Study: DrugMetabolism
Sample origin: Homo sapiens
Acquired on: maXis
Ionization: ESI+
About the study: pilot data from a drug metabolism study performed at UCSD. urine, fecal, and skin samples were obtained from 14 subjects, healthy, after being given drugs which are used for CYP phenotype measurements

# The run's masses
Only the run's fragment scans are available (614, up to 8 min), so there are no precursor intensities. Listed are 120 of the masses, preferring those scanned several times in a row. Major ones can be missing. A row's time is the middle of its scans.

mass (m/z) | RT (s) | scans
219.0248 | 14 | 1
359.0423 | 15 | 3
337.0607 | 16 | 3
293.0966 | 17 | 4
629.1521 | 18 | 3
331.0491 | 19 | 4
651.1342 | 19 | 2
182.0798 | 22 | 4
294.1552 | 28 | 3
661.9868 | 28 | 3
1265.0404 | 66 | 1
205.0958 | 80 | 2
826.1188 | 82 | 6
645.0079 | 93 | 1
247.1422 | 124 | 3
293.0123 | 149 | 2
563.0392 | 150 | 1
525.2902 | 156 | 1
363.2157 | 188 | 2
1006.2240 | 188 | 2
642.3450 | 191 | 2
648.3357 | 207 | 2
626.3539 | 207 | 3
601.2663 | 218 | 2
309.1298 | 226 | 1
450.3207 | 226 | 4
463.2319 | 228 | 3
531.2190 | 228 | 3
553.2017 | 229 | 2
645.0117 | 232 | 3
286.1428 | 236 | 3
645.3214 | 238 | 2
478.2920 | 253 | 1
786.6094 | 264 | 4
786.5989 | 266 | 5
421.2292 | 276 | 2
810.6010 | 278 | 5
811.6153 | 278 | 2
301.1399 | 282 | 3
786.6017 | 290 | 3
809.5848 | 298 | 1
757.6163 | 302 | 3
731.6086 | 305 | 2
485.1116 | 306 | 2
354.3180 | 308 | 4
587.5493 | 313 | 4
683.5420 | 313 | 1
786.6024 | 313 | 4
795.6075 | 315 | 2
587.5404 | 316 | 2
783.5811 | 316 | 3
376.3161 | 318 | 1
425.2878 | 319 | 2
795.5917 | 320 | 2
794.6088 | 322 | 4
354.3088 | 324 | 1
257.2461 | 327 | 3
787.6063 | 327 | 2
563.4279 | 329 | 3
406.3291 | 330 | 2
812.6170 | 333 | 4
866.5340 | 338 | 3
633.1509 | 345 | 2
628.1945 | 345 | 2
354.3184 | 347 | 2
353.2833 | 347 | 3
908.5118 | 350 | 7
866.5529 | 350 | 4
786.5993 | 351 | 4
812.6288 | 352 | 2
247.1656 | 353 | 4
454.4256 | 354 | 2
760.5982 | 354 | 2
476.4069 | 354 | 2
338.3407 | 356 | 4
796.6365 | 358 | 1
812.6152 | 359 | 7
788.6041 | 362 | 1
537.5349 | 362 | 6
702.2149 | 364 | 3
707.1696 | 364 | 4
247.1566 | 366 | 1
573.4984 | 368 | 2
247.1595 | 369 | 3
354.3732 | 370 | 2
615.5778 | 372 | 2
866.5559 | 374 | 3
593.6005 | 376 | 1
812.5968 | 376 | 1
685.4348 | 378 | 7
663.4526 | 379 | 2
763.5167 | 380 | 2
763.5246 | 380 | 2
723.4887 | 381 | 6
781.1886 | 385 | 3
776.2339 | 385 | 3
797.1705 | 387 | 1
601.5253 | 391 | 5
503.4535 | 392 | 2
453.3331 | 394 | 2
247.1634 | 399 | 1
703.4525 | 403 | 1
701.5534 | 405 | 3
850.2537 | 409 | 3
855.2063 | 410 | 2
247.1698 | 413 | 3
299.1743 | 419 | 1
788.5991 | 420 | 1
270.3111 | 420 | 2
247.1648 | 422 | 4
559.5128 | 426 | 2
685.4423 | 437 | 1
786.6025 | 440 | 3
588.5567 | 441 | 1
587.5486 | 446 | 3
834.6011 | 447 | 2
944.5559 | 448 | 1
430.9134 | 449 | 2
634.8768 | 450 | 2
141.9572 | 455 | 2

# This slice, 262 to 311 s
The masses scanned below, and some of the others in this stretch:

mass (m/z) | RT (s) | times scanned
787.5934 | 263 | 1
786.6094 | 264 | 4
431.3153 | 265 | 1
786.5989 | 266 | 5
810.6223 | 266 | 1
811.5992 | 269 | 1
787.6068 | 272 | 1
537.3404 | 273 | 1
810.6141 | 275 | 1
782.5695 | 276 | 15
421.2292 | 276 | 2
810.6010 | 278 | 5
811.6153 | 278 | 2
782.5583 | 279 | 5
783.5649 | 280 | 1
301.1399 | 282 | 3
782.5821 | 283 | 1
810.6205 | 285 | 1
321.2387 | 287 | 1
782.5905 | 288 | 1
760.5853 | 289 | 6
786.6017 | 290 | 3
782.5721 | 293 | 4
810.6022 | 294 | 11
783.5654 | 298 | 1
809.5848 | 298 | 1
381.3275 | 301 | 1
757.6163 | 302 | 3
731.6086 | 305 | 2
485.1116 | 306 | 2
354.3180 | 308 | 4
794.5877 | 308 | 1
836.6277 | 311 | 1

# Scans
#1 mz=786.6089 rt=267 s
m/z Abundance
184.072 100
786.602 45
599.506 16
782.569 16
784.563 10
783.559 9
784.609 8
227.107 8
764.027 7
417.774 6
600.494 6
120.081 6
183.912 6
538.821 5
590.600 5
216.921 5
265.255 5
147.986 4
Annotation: The ion is C44H85NO8P+. Confidence 0.93. Class: Glycerophospholipids. A better scan would help confirm this.
Assigned peaks:
  786.602 = C44H85NO8P+ (precursor)
  227.107 = C15H15O2+
  184.072 = C5H15NO4P+
  120.081 = C8H10N+

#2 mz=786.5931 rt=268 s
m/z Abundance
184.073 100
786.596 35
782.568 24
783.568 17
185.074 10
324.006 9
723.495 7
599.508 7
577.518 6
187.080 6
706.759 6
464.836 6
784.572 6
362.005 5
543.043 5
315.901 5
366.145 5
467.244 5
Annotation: The ion is C44H85NO8P+. Confidence 0.91. Class: Glycerophospholipids. A better scan would help confirm this.
Assigned peaks:
  786.596 = C44H85NO8P+ (precursor)
  577.518 = C37H69O4+
  184.073 = C5H15NO4P+

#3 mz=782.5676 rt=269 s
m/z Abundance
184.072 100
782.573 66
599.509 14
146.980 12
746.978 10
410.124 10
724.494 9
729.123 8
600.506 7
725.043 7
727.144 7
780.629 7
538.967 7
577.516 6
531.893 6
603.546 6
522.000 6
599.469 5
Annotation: Ion C44H81NO8P+, likely [M+H]+ of C44H80NO8P; structure open. Confidence 0.89.
Assigned peaks:
  782.573 = C44H81NO8P+ (precursor)
  724.494 = C40H71NO8P+ (C4H10 lost)
  599.469 = C38H63O5+
  577.516 = C37H69O4+
  184.072 = C5H15NO4P+

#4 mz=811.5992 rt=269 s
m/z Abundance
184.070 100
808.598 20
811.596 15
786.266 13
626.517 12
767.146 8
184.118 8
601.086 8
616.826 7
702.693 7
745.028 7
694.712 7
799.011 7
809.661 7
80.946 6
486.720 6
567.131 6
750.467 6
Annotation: Ion formula probably C46H85NO8P+. The selected precursor is its M+1 isotope peak.

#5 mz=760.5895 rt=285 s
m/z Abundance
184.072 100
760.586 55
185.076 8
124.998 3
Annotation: Ion C42H83NO8P+, likely [M+H]+ of C42H82NO8P; structure open. Confidence 0.98. Class: Glycerophospholipids.
Assigned peaks:
  760.586 = C42H83NO8P+ (precursor)
  184.072 = C5H15NO4P+

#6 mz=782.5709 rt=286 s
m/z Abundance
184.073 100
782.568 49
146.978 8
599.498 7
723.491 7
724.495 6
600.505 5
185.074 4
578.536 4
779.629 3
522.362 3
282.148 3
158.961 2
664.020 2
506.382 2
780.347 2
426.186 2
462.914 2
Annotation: The ion is C42H82NNaO8P+. Confidence 0.97. Class: Glycerophospholipids.
Assigned peaks:
  782.568 = C42H82NNaO8P+ (precursor)
  723.491 = C39H73NaO8P+ (C3H9N lost)

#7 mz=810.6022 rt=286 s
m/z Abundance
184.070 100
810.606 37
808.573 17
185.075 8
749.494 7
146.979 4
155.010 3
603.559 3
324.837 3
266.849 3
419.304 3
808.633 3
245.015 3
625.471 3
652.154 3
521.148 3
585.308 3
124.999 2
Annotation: The ion is C46H85NO8P+. Confidence 1.00. Class: Glycerophospholipids.

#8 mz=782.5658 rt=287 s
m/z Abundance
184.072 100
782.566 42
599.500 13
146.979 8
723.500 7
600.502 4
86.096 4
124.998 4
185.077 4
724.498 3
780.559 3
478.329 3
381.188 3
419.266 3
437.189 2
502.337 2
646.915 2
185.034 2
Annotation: The ion is C42H82NNaO8P+. Confidence 0.97. Class: Glycerophospholipids.
Assigned peaks:
  782.566 = C42H82NNaO8P+ (precursor)
  86.096 = C5H12N+

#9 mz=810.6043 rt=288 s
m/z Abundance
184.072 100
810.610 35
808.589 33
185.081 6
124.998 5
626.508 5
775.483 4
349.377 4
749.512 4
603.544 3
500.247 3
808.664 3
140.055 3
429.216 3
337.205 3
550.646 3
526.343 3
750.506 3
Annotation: phosphatidylcholine; PC 38:4; C46H84NO8P; [M+H]+.
Assigned peaks:
  185.081 = C9H13O4+
  184.072 = C5H15NO4P+
  124.998 = C2H6O4P+

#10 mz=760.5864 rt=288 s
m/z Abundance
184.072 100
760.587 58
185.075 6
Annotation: Ion C42H83NO8P+, likely [M+H]+ of C42H82NO8P; structure open. Confidence 0.96. Class: Glycerophospholipids.
Assigned peaks:
  760.587 = C42H83NO8P+ (precursor)
  184.072 = C5H15NO4P+

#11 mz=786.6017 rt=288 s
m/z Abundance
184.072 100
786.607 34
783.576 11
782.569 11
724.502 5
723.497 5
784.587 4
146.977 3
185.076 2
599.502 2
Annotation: The ion is C44H85NO8P+. Confidence 1.00. Class: Glycerophospholipids.
Assigned peaks:
  786.607 = C44H85NO8P+ (precursor)
  184.072 = C5H15NO4P+

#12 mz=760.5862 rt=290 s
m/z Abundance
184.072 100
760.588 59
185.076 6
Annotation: Ion C42H83NO8P+, likely [M+H]+ of C42H82NO8P; structure open. Confidence 0.96. Class: Glycerophospholipids.
Assigned peaks:
  760.588 = C42H83NO8P+ (precursor)
  184.072 = C5H15NO4P+

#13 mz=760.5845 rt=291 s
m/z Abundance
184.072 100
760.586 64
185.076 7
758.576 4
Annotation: phosphatidylcholine; PC 34:1; C42H82NO8P; [M+H]+.
Assigned peaks:
  760.586 = C42H83NO8P+ (precursor)
  184.072 = C5H15NO4P+

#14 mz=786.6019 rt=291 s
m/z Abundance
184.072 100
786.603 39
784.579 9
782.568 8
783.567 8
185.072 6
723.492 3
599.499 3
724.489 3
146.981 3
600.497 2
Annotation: The ion is C44H85NO8P+. Confidence 1.00. Class: Glycerophospholipids.
Assigned peaks:
  786.603 = C44H85NO8P+ (precursor)
  184.072 = C5H15NO4P+

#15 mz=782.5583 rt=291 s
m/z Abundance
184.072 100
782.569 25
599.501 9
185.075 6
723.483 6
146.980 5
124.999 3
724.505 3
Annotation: Ion formula probably C42H82NNaO8P+. Another ion of the same compound would help confirm this. Confidence 0.90.
Assigned peaks:
  782.569 = C42H82NNaO8P+ (precursor)
  723.483 = C39H73NaO8P+ (C3H9N lost)
  146.980 = C2H5NaO4P+

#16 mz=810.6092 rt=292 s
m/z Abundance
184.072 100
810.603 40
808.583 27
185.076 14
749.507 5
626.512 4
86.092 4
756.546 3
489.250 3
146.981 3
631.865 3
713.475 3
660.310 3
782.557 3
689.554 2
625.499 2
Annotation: Ion C46H85NO8P+, likely [M+H]+ of C46H84NO8P; structure open. Confidence 0.91.
Assigned peaks:
  810.603 = C46H85NO8P+ (precursor)
  184.072 = C5H15NO4P+

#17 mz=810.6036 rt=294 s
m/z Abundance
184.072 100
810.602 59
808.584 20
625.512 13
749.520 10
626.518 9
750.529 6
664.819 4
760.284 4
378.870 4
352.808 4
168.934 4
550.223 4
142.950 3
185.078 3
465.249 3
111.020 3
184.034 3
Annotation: Fragments are those of a phosphatidylcholine. Mass fits PC 38:4, C46H84NO8P, as [M+H]+.
Assigned peaks:
  810.602 = C46H85NO8P+ (precursor)
  184.072 = C5H15NO4P+

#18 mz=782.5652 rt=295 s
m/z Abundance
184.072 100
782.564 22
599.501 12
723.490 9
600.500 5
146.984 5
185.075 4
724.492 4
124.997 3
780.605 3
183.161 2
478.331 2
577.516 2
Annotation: The ion is C42H82NNaO8P+. Confidence 0.97. Class: Glycerophospholipids.
Assigned peaks:
  782.564 = C42H82NNaO8P+ (precursor)
  723.490 = C39H73NaO8P+ (C3H9N lost)
  146.984 = C4H4O4P+

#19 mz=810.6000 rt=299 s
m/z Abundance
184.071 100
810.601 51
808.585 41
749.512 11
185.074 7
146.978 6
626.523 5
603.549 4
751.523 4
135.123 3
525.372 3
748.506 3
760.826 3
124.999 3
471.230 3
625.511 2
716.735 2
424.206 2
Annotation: Ion C46H85NO8P+, likely [M+H]+ of C46H84NO8P; structure open. Confidence 0.90. Class: Glycerophospholipids.
Assigned peaks:
  810.601 = C46H85NO8P+ (precursor)
  184.071 = C5H15NO4P+

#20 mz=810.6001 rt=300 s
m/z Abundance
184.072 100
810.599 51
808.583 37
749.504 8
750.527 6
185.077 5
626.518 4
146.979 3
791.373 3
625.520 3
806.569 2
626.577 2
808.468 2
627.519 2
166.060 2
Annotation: Ion C46H85NO8P+, likely [M+H]+ of C46H84NO8P; structure open. Confidence 0.90. Class: Glycerophospholipids.
Assigned peaks:
  810.599 = C46H85NO8P+ (precursor)
  184.072 = C5H15NO4P+

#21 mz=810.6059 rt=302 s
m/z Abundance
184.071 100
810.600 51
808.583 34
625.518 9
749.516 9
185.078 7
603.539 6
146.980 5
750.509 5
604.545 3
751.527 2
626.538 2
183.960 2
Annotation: Ion C46H85NO8P+, likely [M+H]+ of C46H84NO8P; structure open. Confidence 0.92.
Assigned peaks:
  810.600 = C46H85NO8P+ (precursor)
  184.071 = C5H15NO4P+

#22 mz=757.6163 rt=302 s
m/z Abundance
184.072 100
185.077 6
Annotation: Ion C43H86N2O6P+, likely [M+H]+ of C43H85N2O6P; structure open. Confidence 0.99. Class: Sphingolipids.
Assigned peaks:
  184.072 = C5H15NO4P+

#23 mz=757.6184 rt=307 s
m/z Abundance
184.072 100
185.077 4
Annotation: Ion C43H86N2O6P+, likely [M+H]+ of C43H85N2O6P; structure open. Confidence 0.99.
Assigned peaks:
  184.072 = C5H15NO4P+

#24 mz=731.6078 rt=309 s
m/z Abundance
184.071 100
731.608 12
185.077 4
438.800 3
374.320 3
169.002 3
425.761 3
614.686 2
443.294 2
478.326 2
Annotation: Lipid: SM 36:1;O2 (C41H83N2O6P, [M+H]+).
Assigned peaks:
  731.608 = C41H84N2O6P+ (precursor)
  184.071 = C5H15NO4P+

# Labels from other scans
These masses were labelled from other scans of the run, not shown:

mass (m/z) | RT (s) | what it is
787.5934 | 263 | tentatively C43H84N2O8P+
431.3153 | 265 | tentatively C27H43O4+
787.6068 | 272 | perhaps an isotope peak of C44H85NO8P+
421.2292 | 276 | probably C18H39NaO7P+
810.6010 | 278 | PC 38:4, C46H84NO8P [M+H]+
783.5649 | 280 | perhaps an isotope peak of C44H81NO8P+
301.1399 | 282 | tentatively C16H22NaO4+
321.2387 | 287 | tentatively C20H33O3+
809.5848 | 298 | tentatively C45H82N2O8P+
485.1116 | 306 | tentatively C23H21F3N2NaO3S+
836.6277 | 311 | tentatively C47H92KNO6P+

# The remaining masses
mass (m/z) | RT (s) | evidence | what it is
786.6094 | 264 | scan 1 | probably C44H85NO8P+
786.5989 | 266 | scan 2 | probably C44H85NO8P+
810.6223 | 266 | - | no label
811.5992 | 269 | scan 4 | perhaps an isotope peak of C46H85NO8P+
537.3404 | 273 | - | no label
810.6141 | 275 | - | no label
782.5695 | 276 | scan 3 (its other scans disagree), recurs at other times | probably C44H80NO8P [M+H]+ (perhaps background, or a peak's tail)
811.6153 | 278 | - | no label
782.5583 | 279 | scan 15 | tentatively C42H82NNaO8P+
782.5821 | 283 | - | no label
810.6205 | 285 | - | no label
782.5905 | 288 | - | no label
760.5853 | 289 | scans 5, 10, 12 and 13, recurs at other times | PC 34:1, C42H82NO8P [M+H]+ (perhaps background, or a peak's tail)
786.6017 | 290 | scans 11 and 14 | C44H85NO8P+
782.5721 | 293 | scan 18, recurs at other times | C42H82NNaO8P+ (perhaps background, or a peak's tail)
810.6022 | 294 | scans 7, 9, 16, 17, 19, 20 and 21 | PC 38:4, C46H84NO8P [M+H]+
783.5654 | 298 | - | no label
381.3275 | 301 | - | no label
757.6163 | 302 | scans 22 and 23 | probably C43H85N2O6P [M+H]+
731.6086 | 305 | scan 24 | SM 36:1;O2, C41H83N2O6P [M+H]+
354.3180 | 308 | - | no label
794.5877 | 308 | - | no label